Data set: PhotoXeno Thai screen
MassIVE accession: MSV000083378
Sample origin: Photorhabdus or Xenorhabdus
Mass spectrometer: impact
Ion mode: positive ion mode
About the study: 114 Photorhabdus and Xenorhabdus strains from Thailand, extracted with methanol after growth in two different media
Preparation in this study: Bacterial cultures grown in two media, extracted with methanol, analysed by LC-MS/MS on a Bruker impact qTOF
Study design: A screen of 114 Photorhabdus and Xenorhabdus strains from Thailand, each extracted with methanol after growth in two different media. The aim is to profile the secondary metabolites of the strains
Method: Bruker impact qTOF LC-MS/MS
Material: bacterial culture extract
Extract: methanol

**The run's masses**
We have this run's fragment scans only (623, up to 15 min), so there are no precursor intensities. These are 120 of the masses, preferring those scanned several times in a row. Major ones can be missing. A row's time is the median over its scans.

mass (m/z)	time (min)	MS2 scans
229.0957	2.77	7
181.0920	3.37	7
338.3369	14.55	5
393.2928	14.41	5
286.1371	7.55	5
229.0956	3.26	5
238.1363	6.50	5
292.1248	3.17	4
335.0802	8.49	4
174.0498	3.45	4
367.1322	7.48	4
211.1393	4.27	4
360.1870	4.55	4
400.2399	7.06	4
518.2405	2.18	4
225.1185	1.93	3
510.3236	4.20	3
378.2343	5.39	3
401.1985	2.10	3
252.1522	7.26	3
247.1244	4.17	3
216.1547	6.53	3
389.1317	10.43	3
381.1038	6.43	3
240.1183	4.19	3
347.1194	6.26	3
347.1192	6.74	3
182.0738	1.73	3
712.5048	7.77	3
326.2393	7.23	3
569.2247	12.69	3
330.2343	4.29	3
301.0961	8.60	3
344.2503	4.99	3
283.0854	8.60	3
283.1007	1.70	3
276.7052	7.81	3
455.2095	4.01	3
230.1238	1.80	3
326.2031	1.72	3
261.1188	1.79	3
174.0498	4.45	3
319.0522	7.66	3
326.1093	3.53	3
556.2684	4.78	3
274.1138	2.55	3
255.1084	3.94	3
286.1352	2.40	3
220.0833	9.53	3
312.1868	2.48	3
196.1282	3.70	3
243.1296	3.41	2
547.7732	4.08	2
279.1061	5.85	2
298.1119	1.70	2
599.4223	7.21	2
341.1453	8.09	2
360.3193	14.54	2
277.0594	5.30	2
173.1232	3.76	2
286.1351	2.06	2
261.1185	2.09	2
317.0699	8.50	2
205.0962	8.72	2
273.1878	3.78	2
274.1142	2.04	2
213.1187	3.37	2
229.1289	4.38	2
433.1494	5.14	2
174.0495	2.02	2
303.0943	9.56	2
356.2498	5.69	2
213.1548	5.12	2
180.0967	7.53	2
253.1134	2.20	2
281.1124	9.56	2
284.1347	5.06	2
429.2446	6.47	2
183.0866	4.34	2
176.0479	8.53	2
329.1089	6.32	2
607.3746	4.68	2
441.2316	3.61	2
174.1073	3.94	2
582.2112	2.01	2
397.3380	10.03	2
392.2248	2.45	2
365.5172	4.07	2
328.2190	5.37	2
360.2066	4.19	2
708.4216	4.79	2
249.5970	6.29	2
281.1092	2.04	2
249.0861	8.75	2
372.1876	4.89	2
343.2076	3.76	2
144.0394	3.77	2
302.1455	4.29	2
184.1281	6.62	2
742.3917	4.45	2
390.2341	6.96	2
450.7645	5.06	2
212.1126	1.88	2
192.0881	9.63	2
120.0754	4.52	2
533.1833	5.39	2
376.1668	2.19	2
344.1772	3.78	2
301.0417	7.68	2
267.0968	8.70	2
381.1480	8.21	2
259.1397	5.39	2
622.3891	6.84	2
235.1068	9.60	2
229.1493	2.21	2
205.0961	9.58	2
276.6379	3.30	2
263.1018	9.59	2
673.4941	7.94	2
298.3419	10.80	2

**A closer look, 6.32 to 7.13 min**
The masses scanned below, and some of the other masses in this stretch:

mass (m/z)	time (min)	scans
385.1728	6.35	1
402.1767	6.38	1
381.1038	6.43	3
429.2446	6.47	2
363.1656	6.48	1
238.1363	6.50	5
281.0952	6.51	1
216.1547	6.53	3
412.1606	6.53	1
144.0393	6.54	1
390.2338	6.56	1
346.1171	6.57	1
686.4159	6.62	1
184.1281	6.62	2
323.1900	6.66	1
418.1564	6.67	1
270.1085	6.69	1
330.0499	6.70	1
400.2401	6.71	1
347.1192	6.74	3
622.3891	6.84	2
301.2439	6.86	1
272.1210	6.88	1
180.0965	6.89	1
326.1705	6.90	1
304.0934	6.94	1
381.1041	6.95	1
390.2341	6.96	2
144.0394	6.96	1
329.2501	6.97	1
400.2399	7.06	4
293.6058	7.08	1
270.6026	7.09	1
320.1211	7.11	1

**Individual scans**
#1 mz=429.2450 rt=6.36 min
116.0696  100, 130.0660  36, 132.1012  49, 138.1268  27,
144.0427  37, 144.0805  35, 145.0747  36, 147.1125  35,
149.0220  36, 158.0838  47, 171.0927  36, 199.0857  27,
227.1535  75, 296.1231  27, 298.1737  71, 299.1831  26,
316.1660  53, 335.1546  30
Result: C23H33N4O4+; most likely C23H32N4O4 as [M+H]+. No structure assigned. This scan alone may not settle the call.
Peaks: m/z 116.0696 C5H10NO2+ | m/z 130.0660 C9H8N+ | m/z 132.1012 C6H14NO2+ | m/z 138.1268 C9H16N+ | m/z 144.0427 C9H6NO+ | m/z 144.0805 C10H10N+ | m/z 145.0747 C9H9N2+ | m/z 147.1125 C6H15N2O2+ | m/z 149.0220 C8H5O3+ | m/z 199.0857 C12H11N2O+ | m/z 227.1535 C15H19N2+ | m/z 296.1231 C18H18NO3+ (loss of C5H15N3O) | m/z 298.1737 C14H24N3O4+ (loss of C9H9N) | m/z 299.1831 C17H23N4O+ (loss of C6H10O3)

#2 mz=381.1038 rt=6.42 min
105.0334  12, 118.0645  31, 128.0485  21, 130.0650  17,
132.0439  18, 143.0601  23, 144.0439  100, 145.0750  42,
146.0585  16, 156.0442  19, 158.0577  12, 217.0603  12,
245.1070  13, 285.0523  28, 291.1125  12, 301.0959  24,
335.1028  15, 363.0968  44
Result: Best ion formula, uncertain: C20H17N2O6+.
Peaks: m/z 105.0334 C7H5O+ | m/z 118.0645 C8H8N+ | m/z 128.0485 C9H6N+ | m/z 130.0650 C9H8N+ | m/z 132.0439 C8H6NO+ | m/z 143.0601 C9H7N2+ | m/z 144.0439 C9H6NO+ | m/z 145.0750 C9H9N2+ | m/z 146.0585 C9H8NO+ | m/z 156.0442 C10H6NO+ | m/z 158.0577 C10H8NO+ | m/z 217.0603 C11H9N2O3+ (loss of C9H8O3) | m/z 245.1070 C17H13N2+ (loss of C3H4O6) | m/z 291.1125 C18H15N2O2+ (loss of C2H2O4) | m/z 301.0959 C19H13N2O2+ (loss of CH4O4) | m/z 335.1028 C19H15N2O4+ (loss of CH2O2) | m/z 363.0968 C20H15N2O5+ (loss of H2O)

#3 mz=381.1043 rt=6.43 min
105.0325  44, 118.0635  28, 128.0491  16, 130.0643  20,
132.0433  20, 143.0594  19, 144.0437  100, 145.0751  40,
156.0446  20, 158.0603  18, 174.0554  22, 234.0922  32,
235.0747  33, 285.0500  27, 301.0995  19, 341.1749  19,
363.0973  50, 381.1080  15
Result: Best ion formula, uncertain: C20H17N2O6+.
Peaks: m/z 105.0325 C7H5O+ | m/z 118.0635 C8H8N+ | m/z 128.0491 C9H6N+ | m/z 130.0643 C9H8N+ | m/z 132.0433 C8H6NO+ | m/z 143.0594 C9H7N2+ | m/z 144.0437 C9H6NO+ | m/z 145.0751 C9H9N2+ | m/z 156.0446 C10H6NO+ | m/z 158.0603 C10H8NO+ | m/z 174.0554 C10H8NO2+ | m/z 234.0922 C16H12NO+ (loss of C4H5NO5) | m/z 235.0747 C16H11O2+ (loss of C4H6N2O4) | m/z 363.0973 C20H15N2O5+ (loss of H2O) | m/z 381.1080 C20H17N2O6+ (precursor)

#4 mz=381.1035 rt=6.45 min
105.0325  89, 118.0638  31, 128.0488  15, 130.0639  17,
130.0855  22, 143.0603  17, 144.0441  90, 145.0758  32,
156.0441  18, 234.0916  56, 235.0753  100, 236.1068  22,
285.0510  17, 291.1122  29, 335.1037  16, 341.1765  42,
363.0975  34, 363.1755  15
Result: Best ion formula, uncertain: C20H17N2O6+. This scan alone may not settle the call.
Peaks: m/z 105.0325 C7H5O+ | m/z 118.0638 C8H8N+ | m/z 128.0488 C9H6N+ | m/z 130.0639 C9H8N+ | m/z 143.0603 C9H7N2+ | m/z 144.0441 C9H6NO+ | m/z 145.0758 C9H9N2+ | m/z 156.0441 C10H6NO+ | m/z 234.0916 C16H12NO+ (loss of C4H5NO5) | m/z 235.0753 C16H11O2+ (loss of C4H6N2O4) | m/z 236.1068 C16H14NO+ (loss of C4H3NO5) | m/z 291.1122 C18H15N2O2+ (loss of C2H2O4) | m/z 335.1037 C19H15N2O4+ (loss of CH2O2) | m/z 363.0975 C20H15N2O5+ (loss of H2O)

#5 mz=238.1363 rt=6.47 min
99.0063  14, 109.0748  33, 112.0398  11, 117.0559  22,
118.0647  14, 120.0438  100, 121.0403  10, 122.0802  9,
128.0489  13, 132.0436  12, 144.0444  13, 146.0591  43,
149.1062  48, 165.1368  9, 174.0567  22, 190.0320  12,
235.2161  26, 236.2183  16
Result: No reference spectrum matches. Formula: undetermined. By mass alone: 122.0802 C4H12NO3+.

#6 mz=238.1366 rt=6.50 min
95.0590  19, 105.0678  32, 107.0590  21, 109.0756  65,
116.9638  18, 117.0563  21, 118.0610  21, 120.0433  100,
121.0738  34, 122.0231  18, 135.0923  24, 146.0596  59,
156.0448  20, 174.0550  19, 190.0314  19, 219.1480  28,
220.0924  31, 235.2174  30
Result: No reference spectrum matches. Formula: undetermined.

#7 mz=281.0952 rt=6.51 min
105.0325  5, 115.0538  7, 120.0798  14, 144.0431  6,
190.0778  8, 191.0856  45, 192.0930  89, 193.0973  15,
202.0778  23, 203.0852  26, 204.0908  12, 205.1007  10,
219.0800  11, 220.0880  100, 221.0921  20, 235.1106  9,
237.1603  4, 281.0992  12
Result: Probably not a sample metabolite as such: calcium adduct ion, CaC14H22OCl+.

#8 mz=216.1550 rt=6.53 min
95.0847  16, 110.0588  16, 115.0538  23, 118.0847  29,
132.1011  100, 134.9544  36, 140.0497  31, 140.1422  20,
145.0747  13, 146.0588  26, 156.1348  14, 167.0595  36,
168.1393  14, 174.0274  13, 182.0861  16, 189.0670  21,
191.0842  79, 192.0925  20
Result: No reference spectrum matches. Formula: undetermined. Mass differences fit C2H4O2 to 156.1348.

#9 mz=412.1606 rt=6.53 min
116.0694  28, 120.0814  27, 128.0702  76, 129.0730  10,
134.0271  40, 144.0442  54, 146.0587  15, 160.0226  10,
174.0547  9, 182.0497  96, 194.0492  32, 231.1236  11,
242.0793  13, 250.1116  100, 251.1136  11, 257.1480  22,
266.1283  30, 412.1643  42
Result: C17H26N5O5S+; most likely C17H25N5O5S as [M+H]+. No structure assigned. This scan alone may not settle the call.
Peaks: m/z 116.0694 C5H10NO2+ | m/z 128.0702 C6H10NO2+ | m/z 134.0271 C4H8NO2S+ | m/z 144.0442 C9H6NO+ | m/z 146.0587 C9H8NO+ | m/z 174.0547 C10H8NO2+ | m/z 250.1116 C11H16N5S+ (loss of C6H10O5) | m/z 257.1480 C12H21N2O4+ (loss of C5H5N3OS) | m/z 412.1643 C17H26N5O5S+ (precursor)
Ranked candidates for C17H25N5O5S [M+H]+: CSc1nc(NCC=C(C)C)c2ncn(C3OC(CO)C(O)C(O)C3O)c2n1 (in silico), p=0.15 | other, p=0.85

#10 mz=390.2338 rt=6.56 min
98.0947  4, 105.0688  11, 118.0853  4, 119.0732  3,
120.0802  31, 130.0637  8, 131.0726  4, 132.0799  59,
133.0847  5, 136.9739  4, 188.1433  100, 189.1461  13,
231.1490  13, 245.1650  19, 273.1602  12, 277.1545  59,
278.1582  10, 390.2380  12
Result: Best ion formula, uncertain: C21H32N3O4+.
Peaks: m/z 98.0947 C6H12N+ | m/z 105.0688 C8H9+ | m/z 130.0637 C9H8N+ | m/z 132.0799 C9H10N+ | m/z 188.1433 C13H18N+ | m/z 231.1490 C14H19N2O+ (loss of C7H13NO3) | m/z 245.1650 C15H21N2O+ (loss of C6H11NO3) | m/z 273.1602 C16H21N2O2+ (loss of C5H11NO2) | m/z 390.2380 C21H32N3O4+ (precursor)

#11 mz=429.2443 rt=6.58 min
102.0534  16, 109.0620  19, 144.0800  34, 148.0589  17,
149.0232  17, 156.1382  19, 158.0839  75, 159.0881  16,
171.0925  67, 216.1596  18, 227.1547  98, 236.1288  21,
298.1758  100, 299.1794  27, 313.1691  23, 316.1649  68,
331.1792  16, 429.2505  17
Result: C23H33N4O4+; most likely C23H32N4O4 as [M+H]+. No structure assigned.
Peaks: m/z 102.0534 C4H8NO2+ | m/z 144.0800 C10H10N+ | m/z 148.0589 C5H10NO4+ | m/z 149.0232 C8H5O3+ | m/z 156.1382 C9H18NO+ | m/z 171.0925 C11H11N2+ | m/z 216.1596 C11H22NO3+ | m/z 227.1547 C15H19N2+ | m/z 313.1691 C22H21N2+ | m/z 331.1792 C22H23N2O+ | m/z 429.2505 C23H33N4O4+ (precursor)

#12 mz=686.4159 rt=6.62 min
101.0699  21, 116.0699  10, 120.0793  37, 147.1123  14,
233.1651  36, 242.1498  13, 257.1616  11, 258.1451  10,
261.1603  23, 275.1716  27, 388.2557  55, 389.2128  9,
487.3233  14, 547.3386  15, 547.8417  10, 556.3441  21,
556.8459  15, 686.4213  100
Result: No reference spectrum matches. Formula: undetermined. By mass alone: 116.0699 C5H10NO2+, 101.0699 C4H9N2O+.

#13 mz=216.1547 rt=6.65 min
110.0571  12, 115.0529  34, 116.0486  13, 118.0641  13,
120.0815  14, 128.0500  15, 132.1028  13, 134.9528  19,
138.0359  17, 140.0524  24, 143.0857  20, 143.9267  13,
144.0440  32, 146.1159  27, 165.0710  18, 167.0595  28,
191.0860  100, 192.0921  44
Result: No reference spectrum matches. Formula: undetermined.

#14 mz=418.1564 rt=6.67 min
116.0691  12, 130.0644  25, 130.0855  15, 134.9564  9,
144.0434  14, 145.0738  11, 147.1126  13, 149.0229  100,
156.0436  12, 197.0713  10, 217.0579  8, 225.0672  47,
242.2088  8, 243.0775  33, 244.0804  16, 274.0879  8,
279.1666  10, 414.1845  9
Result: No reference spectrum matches. Candidate ion formulas, none certain: C20H24N3O7+, score 0.12. By mass alone: 116.0691 C5H10NO2+.

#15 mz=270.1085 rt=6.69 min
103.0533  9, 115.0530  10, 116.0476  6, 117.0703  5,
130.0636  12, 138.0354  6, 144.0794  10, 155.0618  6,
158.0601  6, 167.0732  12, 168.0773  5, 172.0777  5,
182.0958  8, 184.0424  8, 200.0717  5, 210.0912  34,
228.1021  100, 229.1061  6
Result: Probably not a sample metabolite as such: calcium adduct ion, CaC10H23O4Na+.

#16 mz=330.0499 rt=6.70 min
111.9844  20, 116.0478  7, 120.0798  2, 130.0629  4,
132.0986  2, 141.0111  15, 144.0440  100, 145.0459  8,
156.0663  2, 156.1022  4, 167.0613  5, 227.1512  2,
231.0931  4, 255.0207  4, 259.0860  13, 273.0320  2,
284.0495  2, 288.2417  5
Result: [M+H]+ of C15H11N3O4S, probably Indolokine A3, O=C(O)CNC(=O)c1csc(C(=O)c2c[nH]c3ccccc23)n1. Class: Carboxylic acids and derivatives.
Peaks: m/z 111.9844 C4H2NOS+ | m/z 116.0478 C8H6N+ | m/z 141.0111 C5H5N2OS+ (loss of C10H7NO3) | m/z 144.0440 C9H6NO+ (loss of C6H6N2O3S)
Ranked candidates for C15H11N3O4S [M+H]+: Indolokine A3, O=C(O)CNC(=O)c1csc(C(=O)c2c[nH]c3ccccc23)n1, p=0.76 | other, p=0.24

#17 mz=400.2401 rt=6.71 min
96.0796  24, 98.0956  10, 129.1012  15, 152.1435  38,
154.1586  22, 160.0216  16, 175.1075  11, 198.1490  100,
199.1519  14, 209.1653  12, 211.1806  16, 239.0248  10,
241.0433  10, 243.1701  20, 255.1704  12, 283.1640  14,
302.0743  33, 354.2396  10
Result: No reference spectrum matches. Formula: undetermined. By mass alone: 154.1586 C10H20N+, 152.1435 C10H18N+, 98.0956 C6H12N+.

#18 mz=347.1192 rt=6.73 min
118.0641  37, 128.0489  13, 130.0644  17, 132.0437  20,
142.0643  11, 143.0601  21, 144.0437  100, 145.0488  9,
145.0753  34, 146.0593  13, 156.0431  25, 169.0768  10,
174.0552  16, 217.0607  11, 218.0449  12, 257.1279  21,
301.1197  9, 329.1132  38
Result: Probably not a sample metabolite as such: calcium adduct ion, CaC17H25NO2S+.

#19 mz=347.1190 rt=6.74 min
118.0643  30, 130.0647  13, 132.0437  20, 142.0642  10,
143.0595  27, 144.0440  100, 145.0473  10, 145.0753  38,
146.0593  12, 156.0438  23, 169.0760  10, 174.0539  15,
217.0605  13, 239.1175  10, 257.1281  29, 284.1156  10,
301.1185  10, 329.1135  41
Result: Probably not a sample metabolite as such: calcium adduct ion, CaC17H25NO2S+.

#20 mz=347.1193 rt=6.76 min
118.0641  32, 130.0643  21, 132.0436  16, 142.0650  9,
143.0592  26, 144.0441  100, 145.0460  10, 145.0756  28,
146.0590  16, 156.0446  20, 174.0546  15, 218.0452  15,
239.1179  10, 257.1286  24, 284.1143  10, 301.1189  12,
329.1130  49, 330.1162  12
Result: Probably not a sample metabolite as such: calcium adduct ion, CaC17H25NO2S+.

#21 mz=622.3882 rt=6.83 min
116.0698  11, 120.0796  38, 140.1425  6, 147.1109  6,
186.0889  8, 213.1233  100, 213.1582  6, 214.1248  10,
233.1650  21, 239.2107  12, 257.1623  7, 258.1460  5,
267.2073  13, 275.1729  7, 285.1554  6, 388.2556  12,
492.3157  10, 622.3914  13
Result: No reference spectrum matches. Formula: undetermined. By mass alone: 140.1425 C9H18N+, 116.0698 C5H10NO2+.

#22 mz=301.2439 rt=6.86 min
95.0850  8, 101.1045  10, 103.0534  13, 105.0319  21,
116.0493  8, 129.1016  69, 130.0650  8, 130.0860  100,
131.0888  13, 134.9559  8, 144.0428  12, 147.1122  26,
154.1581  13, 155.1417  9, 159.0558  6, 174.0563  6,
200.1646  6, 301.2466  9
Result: C16H33N2O3+; most likely C16H32N2O3 as [M+H]+. No structure assigned. Class: Carboxylic acids and derivatives. This scan alone may not settle the call.
Peaks: m/z 95.0850 C7H11+ | m/z 103.0534 C8H7+ | m/z 105.0319 C7H5O+ | m/z 116.0493 C8H6N+ | m/z 129.1016 C6H13N2O+ (loss of C10H20O2) | m/z 130.0650 C9H8N+ | m/z 130.0860 C6H12NO2+ (loss of C10H21NO) | m/z 147.1122 C6H15N2O2+ (loss of C10H18O) | m/z 154.1581 C10H20N+ (loss of C6H13NO3) | m/z 155.1417 C10H19O+ (loss of C6H14N2O2) | m/z 200.1646 C11H22NO2+ (loss of C5H11NO) | m/z 301.2466 C16H33N2O3+ (precursor)
Ranked candidates for C16H32N2O3 [M+H]+: Lys-C10:0, CCCCCCCCCC(=O)NC(CCCCN)C(=O)O, p=0.29 | other, p=0.71

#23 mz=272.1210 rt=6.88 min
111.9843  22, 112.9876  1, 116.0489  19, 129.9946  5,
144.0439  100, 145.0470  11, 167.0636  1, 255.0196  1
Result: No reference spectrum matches. Candidate ion formulas, none certain: C11H18N3O5+, score 0.10.

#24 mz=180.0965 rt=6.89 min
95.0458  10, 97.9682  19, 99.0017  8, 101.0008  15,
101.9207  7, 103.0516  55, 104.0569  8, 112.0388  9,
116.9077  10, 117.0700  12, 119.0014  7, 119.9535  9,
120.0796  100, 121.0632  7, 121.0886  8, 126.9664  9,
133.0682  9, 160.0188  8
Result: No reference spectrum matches. Formula: undetermined.

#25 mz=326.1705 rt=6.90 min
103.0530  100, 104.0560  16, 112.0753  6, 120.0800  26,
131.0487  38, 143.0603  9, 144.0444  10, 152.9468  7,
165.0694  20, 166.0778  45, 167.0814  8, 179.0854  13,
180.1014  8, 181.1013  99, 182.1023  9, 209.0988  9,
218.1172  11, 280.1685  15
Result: Probably not a sample metabolite as such: calcium adduct ion, CaC14H31O4Na+.

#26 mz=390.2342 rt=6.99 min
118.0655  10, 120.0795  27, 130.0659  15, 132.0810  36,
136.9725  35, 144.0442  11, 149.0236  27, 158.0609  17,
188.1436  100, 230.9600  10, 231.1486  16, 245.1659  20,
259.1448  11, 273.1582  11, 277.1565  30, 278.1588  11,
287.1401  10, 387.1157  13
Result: Best ion formula, uncertain: C21H32N3O4+. This scan alone may not settle the call.
Peaks: m/z 118.0655 C8H8N+ | m/z 130.0659 C9H8N+ | m/z 132.0810 C9H10N+ | m/z 144.0442 C9H6NO+ | m/z 149.0236 C8H5O3+ | m/z 158.0609 C10H8NO+ | m/z 188.1436 C13H18N+ | m/z 231.1486 C14H19N2O+ (loss of C7H13NO3) | m/z 245.1659 C15H21N2O+ (loss of C6H11NO3) | m/z 273.1582 C16H21N2O2+ (loss of C5H11NO2) | m/z 277.1565 C20H21O+

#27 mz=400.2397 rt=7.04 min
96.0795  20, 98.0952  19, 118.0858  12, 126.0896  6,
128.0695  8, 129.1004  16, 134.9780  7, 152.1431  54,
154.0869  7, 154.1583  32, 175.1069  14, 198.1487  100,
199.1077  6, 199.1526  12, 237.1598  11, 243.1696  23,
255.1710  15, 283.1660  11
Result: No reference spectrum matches. Formula: undetermined. By mass alone: 154.1583 C10H20N+, 154.0869 C8H12NO2+, 152.1431 C10H18N+, 118.0858 C5H12NO2+, 98.0952 C6H12N+.

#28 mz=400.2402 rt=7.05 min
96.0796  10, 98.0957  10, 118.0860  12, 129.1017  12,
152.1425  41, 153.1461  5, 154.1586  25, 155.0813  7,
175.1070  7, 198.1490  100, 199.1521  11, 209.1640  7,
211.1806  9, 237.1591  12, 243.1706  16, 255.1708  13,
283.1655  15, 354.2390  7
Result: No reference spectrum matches. Candidate ion formulas, none certain: C19H34N3O6+, score 0.12. By mass alone: 154.1586 C10H20N+, 118.0860 C5H12NO2+, 98.0957 C6H12N+.

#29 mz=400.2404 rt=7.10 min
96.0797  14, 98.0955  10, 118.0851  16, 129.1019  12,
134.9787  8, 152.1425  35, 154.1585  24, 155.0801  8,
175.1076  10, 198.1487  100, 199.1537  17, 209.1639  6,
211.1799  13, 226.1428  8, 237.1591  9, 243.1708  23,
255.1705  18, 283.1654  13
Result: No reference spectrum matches. Candidate ion formulas, none certain: C19H34N3O6+, score 0.13. By mass alone: 154.1585 C10H20N+, 118.0851 C5H12NO2+, 98.0955 C6H12N+.

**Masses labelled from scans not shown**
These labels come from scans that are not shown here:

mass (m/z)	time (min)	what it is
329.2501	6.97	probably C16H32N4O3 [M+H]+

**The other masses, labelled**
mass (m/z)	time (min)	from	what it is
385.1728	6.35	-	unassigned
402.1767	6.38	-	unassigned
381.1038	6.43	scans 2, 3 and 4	tentatively C20H17N2O6+
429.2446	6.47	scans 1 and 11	probably C23H32N4O4 [M+H]+
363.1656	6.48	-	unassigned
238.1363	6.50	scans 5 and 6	unassigned
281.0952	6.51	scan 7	probably a calcium adduct ion
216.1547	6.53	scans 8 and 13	unassigned
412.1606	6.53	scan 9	probably C17H25N5O5S [M+H]+
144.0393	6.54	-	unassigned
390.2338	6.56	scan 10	tentatively C21H32N3O4+
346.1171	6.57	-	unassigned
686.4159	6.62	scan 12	unassigned
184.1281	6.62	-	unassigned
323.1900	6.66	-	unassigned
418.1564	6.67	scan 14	unassigned
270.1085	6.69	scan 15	probably a calcium adduct ion
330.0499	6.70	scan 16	likely Indolokine A3, C15H11N3O4S [M+H]+
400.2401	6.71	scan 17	unassigned
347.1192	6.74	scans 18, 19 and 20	probably a calcium adduct ion
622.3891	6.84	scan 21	unassigned
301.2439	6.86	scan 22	probably C16H32N2O3 [M+H]+
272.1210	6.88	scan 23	unassigned
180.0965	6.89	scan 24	unassigned
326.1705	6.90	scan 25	probably a calcium adduct ion
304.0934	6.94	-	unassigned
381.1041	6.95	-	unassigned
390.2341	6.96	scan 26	tentatively C21H32N3O4+
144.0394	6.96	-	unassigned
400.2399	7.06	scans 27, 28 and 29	unassigned
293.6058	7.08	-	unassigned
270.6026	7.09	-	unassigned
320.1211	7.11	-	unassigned